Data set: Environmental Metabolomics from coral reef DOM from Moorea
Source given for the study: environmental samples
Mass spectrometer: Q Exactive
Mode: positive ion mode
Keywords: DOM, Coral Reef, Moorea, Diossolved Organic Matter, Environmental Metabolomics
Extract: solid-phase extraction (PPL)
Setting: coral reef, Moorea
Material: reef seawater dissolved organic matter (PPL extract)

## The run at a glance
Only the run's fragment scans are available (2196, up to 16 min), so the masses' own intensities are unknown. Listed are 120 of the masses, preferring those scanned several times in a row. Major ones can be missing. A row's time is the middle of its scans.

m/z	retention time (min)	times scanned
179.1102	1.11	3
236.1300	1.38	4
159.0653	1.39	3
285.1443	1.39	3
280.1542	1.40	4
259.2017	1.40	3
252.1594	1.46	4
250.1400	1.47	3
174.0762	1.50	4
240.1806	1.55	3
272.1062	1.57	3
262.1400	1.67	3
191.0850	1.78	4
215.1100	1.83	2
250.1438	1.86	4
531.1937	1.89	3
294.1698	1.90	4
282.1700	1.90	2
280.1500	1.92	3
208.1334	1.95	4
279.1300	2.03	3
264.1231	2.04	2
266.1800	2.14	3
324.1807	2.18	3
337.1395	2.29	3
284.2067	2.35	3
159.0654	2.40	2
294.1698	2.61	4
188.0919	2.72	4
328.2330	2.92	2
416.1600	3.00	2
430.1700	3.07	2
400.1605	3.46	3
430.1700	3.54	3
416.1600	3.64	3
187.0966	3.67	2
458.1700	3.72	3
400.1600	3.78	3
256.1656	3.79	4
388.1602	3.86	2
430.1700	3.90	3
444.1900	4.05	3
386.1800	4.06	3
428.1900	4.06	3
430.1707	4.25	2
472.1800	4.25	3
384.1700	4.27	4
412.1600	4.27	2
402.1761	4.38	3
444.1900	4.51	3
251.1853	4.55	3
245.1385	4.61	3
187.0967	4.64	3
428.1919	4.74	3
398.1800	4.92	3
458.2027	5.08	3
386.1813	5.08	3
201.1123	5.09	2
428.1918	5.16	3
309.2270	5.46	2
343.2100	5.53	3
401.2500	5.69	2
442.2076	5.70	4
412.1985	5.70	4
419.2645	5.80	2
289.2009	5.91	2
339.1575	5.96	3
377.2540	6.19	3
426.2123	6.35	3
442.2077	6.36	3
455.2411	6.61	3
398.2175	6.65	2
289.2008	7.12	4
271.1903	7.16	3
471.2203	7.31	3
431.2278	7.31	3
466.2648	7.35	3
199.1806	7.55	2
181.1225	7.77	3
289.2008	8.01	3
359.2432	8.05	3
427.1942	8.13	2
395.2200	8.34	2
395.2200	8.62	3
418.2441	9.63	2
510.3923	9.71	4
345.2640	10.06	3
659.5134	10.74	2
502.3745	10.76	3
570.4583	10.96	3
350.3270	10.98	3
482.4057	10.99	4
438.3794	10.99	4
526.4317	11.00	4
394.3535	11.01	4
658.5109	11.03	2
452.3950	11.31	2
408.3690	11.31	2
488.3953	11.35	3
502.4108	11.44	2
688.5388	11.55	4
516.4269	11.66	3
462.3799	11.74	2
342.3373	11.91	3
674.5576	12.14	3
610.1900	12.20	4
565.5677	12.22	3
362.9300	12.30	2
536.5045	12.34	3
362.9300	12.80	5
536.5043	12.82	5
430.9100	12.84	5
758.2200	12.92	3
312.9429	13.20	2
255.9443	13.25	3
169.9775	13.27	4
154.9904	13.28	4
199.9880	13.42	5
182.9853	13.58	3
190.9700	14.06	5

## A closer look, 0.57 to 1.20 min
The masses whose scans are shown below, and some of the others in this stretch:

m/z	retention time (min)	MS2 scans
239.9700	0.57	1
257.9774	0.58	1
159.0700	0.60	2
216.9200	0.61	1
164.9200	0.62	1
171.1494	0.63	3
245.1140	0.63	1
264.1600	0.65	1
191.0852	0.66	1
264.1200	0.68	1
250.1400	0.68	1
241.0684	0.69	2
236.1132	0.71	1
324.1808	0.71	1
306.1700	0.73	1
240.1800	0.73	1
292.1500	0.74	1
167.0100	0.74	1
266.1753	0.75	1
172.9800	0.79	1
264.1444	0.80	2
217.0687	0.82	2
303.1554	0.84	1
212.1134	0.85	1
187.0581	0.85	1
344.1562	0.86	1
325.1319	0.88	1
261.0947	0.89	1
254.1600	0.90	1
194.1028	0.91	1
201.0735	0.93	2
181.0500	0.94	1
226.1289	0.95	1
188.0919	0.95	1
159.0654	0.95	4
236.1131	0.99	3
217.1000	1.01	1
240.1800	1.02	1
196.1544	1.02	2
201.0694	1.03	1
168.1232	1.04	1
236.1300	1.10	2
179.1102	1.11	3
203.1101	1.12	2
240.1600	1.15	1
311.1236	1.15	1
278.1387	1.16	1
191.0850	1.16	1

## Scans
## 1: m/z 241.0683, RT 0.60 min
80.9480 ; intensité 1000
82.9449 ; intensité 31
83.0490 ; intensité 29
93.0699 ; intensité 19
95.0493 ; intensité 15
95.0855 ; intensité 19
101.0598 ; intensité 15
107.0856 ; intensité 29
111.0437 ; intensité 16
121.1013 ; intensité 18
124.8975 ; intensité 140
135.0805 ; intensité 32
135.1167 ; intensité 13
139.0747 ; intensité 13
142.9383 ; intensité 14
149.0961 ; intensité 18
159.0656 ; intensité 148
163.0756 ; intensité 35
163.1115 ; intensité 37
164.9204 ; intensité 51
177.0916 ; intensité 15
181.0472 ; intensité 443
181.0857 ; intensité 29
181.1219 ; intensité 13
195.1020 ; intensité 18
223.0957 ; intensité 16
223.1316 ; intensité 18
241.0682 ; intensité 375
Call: Composition C9H14NaO6+; not identified further. Some main peaks are unassigned, so the spectrum may be mixed.

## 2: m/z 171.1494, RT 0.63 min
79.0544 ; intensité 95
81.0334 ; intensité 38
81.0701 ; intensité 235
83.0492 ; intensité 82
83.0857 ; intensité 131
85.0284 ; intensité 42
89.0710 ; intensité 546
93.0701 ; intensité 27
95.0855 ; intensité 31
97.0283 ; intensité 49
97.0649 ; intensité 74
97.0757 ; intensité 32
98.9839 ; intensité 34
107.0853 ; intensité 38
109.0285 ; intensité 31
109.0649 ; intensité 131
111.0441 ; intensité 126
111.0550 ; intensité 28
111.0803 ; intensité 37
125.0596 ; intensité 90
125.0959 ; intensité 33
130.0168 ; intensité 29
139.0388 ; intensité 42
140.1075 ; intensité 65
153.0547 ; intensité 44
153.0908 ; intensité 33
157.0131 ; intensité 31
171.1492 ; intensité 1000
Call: C9H19N2O+; most likely C9H18N2O as [M+H]+. No structure assigned.
Assigned peaks: 171.1492 C9H19N2O+ precursor; 140.1075 C8H14NO+ (CH5N lost); 125.0959 C8H13O+ (CH6N2 lost); 111.0803 C7H11O+ (C2H8N2 lost); 107.0853 C8H11+; 97.0757 C5H9N2+ (C4H10O lost); 97.0649 C6H9O+ (C3H10N2 lost); 95.0855 C7H11+ (C2H8N2O lost); 93.0701 C7H9+; 89.0710 C3H9N2O+ (C6H10 lost); 83.0857 C6H11+ (C3H8N2O lost); 83.0492 C5H7O+ (C4H12N2 lost); 81.0701 C6H9+ (C3H10N2O lost); 81.0334 C5H5O+; 79.0544 C6H7+

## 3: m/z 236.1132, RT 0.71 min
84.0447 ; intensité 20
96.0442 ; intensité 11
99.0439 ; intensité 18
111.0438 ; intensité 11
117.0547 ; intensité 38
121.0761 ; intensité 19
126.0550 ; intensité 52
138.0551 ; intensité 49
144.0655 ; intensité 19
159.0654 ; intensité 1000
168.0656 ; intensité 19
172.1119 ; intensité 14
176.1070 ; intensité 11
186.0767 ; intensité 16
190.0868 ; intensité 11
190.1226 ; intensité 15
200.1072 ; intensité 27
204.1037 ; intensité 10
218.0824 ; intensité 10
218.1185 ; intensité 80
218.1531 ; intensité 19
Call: Likely triacetin, CC(=O)OCC(COC(C)=O)OC(C)=O (C9H14O6, [M+NH4]+).
Ranked candidates for C9H14O6 [M+NH4]+: triacetin, CC(=O)OCC(COC(C)=O)OC(C)=O, p=0.81; 1,1-diacetyloxypropan-2-yl acetate, CC(=O)OC(C)C(OC(C)=O)OC(C)=O, p=0.04; none of these, p=0.15
Assigned peaks: 159.0654 C7H11O4+ (C2H7NO2 lost)

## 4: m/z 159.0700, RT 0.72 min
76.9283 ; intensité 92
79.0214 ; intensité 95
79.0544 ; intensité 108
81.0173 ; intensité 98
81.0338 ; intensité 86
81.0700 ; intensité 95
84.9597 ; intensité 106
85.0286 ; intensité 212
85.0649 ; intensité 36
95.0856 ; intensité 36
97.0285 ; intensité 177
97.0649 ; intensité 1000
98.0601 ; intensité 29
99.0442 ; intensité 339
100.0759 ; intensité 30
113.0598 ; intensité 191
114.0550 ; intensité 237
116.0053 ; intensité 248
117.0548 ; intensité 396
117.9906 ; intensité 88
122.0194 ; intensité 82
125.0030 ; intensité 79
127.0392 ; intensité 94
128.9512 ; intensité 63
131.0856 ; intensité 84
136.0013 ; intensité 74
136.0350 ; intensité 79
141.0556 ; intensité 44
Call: Reads as inorganic or metal-containing ion. This scan alone may not settle the call.

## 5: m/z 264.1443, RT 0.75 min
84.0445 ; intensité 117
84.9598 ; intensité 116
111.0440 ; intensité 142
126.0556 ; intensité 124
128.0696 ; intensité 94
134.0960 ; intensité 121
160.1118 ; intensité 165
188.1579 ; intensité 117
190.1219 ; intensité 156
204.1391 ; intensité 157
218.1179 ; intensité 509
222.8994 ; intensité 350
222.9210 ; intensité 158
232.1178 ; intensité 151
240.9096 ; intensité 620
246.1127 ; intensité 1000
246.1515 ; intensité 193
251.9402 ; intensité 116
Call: Composition C11H22NO6+; not identified further. This scan alone may not settle the call.

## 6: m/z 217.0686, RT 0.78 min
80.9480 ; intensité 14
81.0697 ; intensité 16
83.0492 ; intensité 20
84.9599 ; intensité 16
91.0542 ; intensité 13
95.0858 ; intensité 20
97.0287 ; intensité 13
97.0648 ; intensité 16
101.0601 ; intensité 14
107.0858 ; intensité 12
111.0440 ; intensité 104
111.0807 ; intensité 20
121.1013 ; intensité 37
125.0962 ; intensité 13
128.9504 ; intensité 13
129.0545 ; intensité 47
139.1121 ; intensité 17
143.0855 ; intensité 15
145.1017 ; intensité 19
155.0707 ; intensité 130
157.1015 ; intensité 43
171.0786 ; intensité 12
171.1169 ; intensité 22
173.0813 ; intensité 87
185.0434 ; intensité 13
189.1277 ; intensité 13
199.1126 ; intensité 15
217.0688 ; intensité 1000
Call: Best ion formula, uncertain: C7H14NaO6+. This scan alone may not settle the call.

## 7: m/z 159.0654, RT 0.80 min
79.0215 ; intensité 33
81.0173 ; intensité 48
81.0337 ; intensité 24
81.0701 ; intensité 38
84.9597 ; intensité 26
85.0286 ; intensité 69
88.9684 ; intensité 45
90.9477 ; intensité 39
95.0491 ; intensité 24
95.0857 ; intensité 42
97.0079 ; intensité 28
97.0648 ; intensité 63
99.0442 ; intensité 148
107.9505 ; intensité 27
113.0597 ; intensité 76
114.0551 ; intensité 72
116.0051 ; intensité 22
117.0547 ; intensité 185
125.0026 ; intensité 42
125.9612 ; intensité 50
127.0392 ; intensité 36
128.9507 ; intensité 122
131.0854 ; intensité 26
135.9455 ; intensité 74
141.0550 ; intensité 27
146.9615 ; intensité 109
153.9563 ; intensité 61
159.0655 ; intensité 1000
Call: Composition C7H11O4+; not identified further. Possibly formed in the source.

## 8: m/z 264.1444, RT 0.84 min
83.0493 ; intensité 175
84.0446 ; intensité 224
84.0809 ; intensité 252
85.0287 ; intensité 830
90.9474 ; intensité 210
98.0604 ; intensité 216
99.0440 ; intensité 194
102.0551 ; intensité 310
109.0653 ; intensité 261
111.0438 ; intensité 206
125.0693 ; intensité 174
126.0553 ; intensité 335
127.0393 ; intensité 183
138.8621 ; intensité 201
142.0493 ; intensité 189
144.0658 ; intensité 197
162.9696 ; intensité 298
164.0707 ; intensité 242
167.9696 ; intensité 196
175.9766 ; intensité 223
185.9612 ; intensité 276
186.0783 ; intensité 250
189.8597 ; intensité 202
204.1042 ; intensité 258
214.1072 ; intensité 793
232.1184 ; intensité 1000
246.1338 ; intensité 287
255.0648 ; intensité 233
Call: Composition C11H22NO6+; not identified further.
Ranked candidates for C11H21NO6 [M+H]+: CCCC(=O)NCC1OC(OC)C(O)C(O)C1O, p=0.08; COC1OC(CNC(=O)C(C)C)C(O)C(O)C1O, p=0.05; none of these, p=0.87
Assigned peaks: 246.1338 C11H20NO5+ (H2O lost); 232.1184 C10H18NO5+ (CH4O lost); 214.1072 C10H16NO4+; 164.0707 C9H10NO2+; 144.0658 C6H10NO3+; 142.0493 C6H8NO3+; 127.0393 C6H7O3+; 126.0553 C6H8NO2+; 111.0438 C6H7O2+; 109.0653 C7H9O+; 102.0551 C4H8NO2+; 99.0440 C5H7O2+; 98.0604 C5H8NO+; 85.0287 C4H5O2+; 84.0809 C5H10N+; 84.0446 C4H6NO+; 83.0493 C5H7O+

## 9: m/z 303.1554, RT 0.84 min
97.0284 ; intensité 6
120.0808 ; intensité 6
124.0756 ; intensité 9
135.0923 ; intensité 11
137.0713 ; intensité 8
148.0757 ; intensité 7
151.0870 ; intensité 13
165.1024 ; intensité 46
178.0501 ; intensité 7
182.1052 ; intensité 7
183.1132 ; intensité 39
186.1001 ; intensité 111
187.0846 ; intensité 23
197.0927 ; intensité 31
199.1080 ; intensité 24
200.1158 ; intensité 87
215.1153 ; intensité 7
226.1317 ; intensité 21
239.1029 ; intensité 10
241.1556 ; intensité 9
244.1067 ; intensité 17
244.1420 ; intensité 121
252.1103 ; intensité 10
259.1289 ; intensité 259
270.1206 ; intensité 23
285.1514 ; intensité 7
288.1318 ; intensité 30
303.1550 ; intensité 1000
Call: C13H23N2O6+; most likely C13H22N2O6 as [M+H]+. No structure assigned.
Ranked candidates for C13H22N2O6 [M+H]+: CN=C1CC(O)(CO)CC(NC(C(=O)O)C(C)O)=C1OC, p=0.39; COC1=C(NCC(C)O)CC(O)(CO)CC1=NCC(=O)O, p=0.14; Palythinol, COC1=C(NC(C)CO)CC(O)(CO)CC1=NCC(=O)O, p=0.10; none of these, p=0.37
Assigned peaks: 303.1550 C13H23N2O6+ precursor; 288.1318 C12H20N2O6+•; 259.1289 C11H19N2O5+ (C2H4O lost); 199.1080 C9H15N2O3+; 197.0927 C9H13N2O3+; 183.1132 C9H15N2O2+; 165.1024 C9H13N2O+; 151.0870 C8H11N2O+; 135.0923 C8H11N2+

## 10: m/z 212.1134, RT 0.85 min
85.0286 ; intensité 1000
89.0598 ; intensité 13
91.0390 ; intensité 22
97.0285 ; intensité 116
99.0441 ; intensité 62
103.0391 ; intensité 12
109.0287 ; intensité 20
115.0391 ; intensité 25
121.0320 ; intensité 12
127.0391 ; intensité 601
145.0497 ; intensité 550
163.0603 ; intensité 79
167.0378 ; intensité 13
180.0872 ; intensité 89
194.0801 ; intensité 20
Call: [M+NH4]+ of C7H14O6; a weak lead is Methyl beta-galactoside, COC1OC(CO)C(O)C(O)C1O or something close to it.
Assigned peaks: 180.0872 C6H14NO5+ (CH4O lost); 163.0603 C6H11O5+; 145.0497 C6H9O4+; 127.0391 C6H7O3+; 99.0441 C5H7O2+; 97.0285 C5H5O2+; 85.0286 C4H5O2+

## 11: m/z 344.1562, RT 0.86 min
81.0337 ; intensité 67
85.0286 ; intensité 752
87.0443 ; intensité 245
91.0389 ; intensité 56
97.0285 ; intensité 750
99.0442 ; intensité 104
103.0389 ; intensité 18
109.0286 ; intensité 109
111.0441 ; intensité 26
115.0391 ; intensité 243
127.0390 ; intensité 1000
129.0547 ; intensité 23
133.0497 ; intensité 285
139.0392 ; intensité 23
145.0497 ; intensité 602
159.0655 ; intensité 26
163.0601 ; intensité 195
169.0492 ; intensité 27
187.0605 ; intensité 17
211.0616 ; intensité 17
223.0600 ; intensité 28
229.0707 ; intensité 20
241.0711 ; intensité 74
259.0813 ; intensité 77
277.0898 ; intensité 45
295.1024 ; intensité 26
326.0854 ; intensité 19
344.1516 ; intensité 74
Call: C12H26NO10+; most likely C12H22O10 as [M+NH4]+. No structure assigned. Likely class: Organooxygen compounds.
Assigned peaks: 344.1516 C12H26NO10+ precursor; 259.0813 C11H15O7+; 241.0711 C11H13O6+; 163.0601 C6H11O5+; 145.0497 C6H9O4+; 133.0497 C5H9O4+; 127.0390 C6H7O3+; 115.0391 C5H7O3+; 109.0286 C6H5O2+; 99.0442 C5H7O2+; 97.0285 C5H5O2+; 91.0389 C3H7O3+; 87.0443 C4H7O2+; 85.0286 C4H5O2+; 81.0337 C5H5O+

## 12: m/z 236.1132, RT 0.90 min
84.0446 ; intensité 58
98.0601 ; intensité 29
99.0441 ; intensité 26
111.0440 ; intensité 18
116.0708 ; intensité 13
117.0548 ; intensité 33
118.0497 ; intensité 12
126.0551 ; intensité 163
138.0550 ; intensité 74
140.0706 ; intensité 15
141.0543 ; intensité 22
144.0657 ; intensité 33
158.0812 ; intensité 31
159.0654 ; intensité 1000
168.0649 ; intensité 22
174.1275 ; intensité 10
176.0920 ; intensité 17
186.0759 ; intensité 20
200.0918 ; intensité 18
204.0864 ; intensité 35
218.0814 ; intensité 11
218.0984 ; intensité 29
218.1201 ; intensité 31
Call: Likely triacetin, CC(=O)OCC(COC(C)=O)OC(C)=O (C9H14O6, [M+NH4]+).
Ranked candidates for C9H14O6 [M+NH4]+: triacetin, CC(=O)OCC(COC(C)=O)OC(C)=O, p=0.77; 1,1-diacetyloxypropan-2-yl acetate, CC(=O)OC(C)C(OC(C)=O)OC(C)=O, p=0.04; none of these, p=0.19
Assigned peaks: 159.0654 C7H11O4+ (C2H7NO2 lost)

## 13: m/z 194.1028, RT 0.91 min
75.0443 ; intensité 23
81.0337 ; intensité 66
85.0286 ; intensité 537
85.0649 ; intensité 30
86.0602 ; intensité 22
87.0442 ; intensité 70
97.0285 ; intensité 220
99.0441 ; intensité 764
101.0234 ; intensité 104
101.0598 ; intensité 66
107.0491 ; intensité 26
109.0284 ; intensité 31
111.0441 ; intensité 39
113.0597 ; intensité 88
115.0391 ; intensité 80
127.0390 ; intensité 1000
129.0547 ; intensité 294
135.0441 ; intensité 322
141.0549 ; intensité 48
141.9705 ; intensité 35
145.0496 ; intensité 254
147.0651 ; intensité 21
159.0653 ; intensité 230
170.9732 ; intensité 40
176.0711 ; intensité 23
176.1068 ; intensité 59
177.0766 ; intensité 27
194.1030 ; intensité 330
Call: C7H16NO5+; most likely C7H12O5 as [M+NH4]+. No structure assigned.
Assigned peaks: 194.1030 C7H16NO5+ precursor; 159.0653 C7H11O4+ (H2O + NH3 lost); 145.0496 C6H9O4+; 141.0549 C7H9O3+ (2 H2O + NH3 lost); 129.0547 C6H9O3+; 127.0390 C6H7O3+; 115.0391 C5H7O3+; 113.0597 C6H9O2+; 101.0598 C5H9O2+ (C2H7NO3 lost); 101.0234 C4H5O3+; 99.0441 C5H7O2+; 97.0285 C5H5O2+; 87.0442 C4H7O2+; 85.0286 C4H5O2+; 81.0337 C5H5O+

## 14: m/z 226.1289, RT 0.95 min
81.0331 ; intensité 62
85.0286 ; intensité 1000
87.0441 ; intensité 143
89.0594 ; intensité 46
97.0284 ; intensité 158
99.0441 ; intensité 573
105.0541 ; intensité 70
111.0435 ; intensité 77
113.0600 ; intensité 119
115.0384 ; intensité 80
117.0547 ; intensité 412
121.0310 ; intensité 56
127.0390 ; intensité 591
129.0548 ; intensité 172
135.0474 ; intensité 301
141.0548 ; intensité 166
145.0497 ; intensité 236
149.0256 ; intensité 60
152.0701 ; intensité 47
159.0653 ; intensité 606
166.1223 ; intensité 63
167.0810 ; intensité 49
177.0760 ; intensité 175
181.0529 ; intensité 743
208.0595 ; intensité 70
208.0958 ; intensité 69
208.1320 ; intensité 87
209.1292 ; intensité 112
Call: C8H20NO6+; most likely C8H16O6 as [M+NH4]+. No structure assigned.
Assigned peaks: 177.0760 C7H13O5+; 159.0653 C7H11O4+; 145.0497 C6H9O4+; 141.0548 C7H9O3+; 129.0548 C6H9O3+; 127.0390 C6H7O3+; 117.0547 C5H9O3+; 115.0384 C5H7O3+; 113.0600 C6H9O2+; 111.0435 C6H7O2+; 105.0541 C4H9O3+; 99.0441 C5H7O2+; 97.0284 C5H5O2+; 89.0594 C4H9O2+; 87.0441 C4H7O2+; 85.0286 C4H5O2+; 81.0331 C5H5O+

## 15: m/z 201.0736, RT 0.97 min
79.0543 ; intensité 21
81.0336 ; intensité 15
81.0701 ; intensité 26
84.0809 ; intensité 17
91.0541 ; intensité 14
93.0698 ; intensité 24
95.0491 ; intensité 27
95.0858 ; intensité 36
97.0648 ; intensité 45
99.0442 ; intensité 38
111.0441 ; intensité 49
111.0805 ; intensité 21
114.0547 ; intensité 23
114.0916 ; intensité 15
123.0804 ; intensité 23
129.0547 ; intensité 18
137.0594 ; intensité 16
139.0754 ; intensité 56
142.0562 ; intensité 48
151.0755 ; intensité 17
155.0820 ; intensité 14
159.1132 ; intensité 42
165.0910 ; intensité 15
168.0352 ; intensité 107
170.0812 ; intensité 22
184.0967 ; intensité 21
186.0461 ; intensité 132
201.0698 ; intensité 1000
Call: Fragments with one fitting formula: 155.0820 C7H11N2O2+, 129.0547 C6H9O3+, 91.0541 C7H7+.

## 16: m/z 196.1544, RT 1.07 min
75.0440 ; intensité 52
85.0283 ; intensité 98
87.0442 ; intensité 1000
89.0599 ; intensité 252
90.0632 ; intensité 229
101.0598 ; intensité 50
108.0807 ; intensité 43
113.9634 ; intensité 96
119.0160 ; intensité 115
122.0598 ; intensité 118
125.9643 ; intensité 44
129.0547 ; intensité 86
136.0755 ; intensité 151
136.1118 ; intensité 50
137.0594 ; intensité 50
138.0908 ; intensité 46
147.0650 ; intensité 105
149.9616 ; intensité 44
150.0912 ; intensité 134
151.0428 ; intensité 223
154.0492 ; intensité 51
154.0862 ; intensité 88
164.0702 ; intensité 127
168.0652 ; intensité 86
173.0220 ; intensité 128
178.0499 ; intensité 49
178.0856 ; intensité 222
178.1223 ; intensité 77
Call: Best ion formula, uncertain: C8H22NO4+. This scan alone may not settle the call.

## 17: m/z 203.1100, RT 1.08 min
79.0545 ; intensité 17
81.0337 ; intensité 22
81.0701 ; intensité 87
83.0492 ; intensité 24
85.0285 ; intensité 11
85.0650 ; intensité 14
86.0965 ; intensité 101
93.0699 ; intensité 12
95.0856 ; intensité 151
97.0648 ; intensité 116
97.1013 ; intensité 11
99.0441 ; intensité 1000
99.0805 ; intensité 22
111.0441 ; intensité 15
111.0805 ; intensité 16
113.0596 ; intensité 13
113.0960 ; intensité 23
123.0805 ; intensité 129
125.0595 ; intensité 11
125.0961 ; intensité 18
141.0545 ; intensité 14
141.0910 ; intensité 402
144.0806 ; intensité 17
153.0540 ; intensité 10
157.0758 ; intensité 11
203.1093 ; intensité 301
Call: Fragments with one fitting formula: 141.0910 C8H13O2+, 99.0441 C5H7O2+, 97.0648 C6H9O+, 95.0856 C7H11+, 81.0701 C6H9+.

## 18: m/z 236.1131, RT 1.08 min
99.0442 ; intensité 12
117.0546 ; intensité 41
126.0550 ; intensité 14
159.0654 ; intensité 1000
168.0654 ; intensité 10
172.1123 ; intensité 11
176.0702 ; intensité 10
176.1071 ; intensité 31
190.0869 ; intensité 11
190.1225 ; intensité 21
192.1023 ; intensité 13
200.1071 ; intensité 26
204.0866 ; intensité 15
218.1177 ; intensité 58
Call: Likely triacetin, CC(=O)OCC(COC(C)=O)OC(C)=O (C9H14O6, [M+NH4]+).
Ranked candidates for C9H14O6 [M+NH4]+: triacetin, CC(=O)OCC(COC(C)=O)OC(C)=O, p=0.82; 1,1-diacetyloxypropan-2-yl acetate, CC(=O)OC(C)C(OC(C)=O)OC(C)=O, p=0.04; none of these, p=0.14
Assigned peaks: 159.0654 C7H11O4+ (C2H7NO2 lost); 117.0546 C5H9O3+

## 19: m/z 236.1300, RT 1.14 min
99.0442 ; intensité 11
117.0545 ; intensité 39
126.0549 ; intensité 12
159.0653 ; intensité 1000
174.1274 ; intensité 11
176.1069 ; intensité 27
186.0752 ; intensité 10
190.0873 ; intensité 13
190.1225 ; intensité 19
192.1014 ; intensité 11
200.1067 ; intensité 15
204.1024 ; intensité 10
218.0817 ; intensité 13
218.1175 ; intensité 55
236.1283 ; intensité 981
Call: Best ion formula, uncertain: C13H18NO3+.

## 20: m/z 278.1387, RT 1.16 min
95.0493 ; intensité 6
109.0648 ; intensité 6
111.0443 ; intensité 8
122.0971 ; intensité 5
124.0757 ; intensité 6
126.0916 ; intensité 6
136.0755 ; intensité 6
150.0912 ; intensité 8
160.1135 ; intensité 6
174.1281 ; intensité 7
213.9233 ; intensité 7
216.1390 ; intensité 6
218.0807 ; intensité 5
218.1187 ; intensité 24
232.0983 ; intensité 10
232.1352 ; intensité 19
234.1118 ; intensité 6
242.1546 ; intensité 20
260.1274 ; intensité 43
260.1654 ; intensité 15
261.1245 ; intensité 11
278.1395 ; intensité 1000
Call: Composition C15H20NO4+; not identified further.
Assigned peaks: 278.1395 C15H20NO4+ precursor; 260.1274 C15H18NO3+ (H2O lost); 234.1118 C13H16NO3+ (C2H4O lost); 218.1187 C13H16NO2+ (C2H4O2 lost); 218.0807 C12H12NO3+ (C3H8O lost); 216.1390 C14H18NO+ (CH2O3 lost); 174.1281 C12H16N+; 150.0912 C9H12NO+; 136.0755 C8H10NO+; 126.0916 C7H12NO+; 124.0757 C7H10NO+; 122.0971 C8H12N+; 111.0443 C6H7O2+; 109.0648 C7H9O+; 95.0493 C6H7O+

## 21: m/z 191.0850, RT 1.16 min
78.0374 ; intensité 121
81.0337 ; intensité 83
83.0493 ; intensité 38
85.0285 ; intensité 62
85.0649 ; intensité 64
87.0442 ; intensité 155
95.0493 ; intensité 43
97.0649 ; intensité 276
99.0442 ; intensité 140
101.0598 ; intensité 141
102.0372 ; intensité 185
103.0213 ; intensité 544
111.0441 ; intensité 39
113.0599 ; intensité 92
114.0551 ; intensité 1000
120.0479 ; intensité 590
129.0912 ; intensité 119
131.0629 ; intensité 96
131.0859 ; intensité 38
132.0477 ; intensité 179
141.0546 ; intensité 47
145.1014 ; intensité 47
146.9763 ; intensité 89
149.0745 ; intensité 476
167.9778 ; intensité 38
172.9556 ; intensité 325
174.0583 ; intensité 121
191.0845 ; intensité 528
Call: C7H15N2O2S+; most likely C7H14N2O2S as [M+H]+. No structure assigned. Likely class: Carboxylic acids and derivatives.
Ranked candidates for C7H14N2O2S [M+H]+: S-[2-(3-aminopropanoylamino)ethyl] ethanethioate, CC(=O)SCCNC(=O)CCN, p=0.27; CC(=O)NCCC(=O)SCCN (in silico), p=0.04; none of these, p=0.69
Assigned peaks: 191.0845 C7H15N2O2S+ precursor; 174.0583 C7H12NO2S+ (NH3 lost); 149.0745 C5H13N2OS+ (C2H2O lost); 132.0477 C5H10NOS+ (C2H5NO lost); 129.0912 C7H13O2+ (H2N2S lost); 120.0479 C4H10NOS+ (C3H5NO lost); 114.0551 C5H8NO2+ (C2H7NS lost); 113.0599 C6H9O2+ (CH6N2S lost); 103.0213 C4H7OS+ (C3H8N2O lost); 102.0372 C4H8NS+ (C3H7NO2 lost); 101.0598 C5H9O2+ (C2H6N2S lost); 99.0442 C5H7O2+ (C2H8N2S lost); 97.0649 C6H9O+ (CH6N2OS lost); 95.0493 C6H7O+; 87.0442 C4H7O2+; 85.0649 C5H9O+; 85.0285 C4H5O2+; 81.0337 C5H5O+; 78.0374 C2H8NS+

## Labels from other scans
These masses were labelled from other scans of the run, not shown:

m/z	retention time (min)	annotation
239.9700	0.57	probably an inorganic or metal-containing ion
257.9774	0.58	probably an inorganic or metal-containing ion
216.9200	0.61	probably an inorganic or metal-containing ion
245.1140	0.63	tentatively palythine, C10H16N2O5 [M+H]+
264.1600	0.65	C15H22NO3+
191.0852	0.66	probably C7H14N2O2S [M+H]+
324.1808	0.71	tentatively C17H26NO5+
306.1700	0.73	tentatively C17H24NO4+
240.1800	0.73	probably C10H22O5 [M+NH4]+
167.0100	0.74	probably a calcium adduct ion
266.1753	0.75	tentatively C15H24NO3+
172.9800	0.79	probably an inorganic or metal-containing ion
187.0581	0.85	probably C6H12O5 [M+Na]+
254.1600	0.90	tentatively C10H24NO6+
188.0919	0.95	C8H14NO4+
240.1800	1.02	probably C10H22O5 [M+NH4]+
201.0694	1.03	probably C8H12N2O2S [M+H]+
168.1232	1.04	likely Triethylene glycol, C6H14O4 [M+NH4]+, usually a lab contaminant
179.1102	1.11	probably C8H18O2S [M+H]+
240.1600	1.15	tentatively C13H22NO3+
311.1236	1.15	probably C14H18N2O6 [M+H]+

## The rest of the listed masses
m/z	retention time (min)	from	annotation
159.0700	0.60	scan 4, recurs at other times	probably an inorganic or metal-containing ion (perhaps background, or a peak's tail)
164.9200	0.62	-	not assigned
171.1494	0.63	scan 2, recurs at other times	probably C9H18N2O [M+H]+ (perhaps background, or a peak's tail)
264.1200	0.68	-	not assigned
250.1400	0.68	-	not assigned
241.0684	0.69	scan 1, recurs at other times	probably C9H14NaO6+ (the spectrum may be mixed) (perhaps background, or a peak's tail)
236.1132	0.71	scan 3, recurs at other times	likely triacetin, C9H14O6 [M+NH4]+ (perhaps background, or a peak's tail)
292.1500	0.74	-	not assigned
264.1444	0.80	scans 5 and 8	probably C11H22NO6+
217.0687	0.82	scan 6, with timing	probably [M+Na]+ of the molecule that gives 212.1134 (tentatively Methyl beta-galactoside or an isomer)
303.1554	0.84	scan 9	probably C13H22N2O6 [M+H]+
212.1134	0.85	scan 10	tentatively Methyl beta-galactoside or an isomer, C7H14O6 [M+NH4]+
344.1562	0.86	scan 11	probably C12H22O10 [M+NH4]+
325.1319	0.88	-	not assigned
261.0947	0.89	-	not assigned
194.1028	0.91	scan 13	probably C7H12O5 [M+NH4]+
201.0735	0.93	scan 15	not assigned
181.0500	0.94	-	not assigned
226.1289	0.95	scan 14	probably C8H16O6 [M+NH4]+
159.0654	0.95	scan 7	probably C7H11O4+
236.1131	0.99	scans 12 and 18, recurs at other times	likely triacetin, C9H14O6 [M+NH4]+ (perhaps background, or a peak's tail)
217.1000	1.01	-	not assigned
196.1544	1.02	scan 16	tentatively C8H22NO4+
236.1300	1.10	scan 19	tentatively C13H18NO3+
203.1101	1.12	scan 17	not assigned
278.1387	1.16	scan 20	C15H20NO4+
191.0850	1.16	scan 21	probably C7H14N2O2S [M+H]+

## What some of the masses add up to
- At 0.85 min, 2 masses probably come from one molecule, tentatively Methyl beta-galactoside or an isomer (C7H14O6): 212.1134 [M+NH4]+ and 217.0687 [M+Na]+.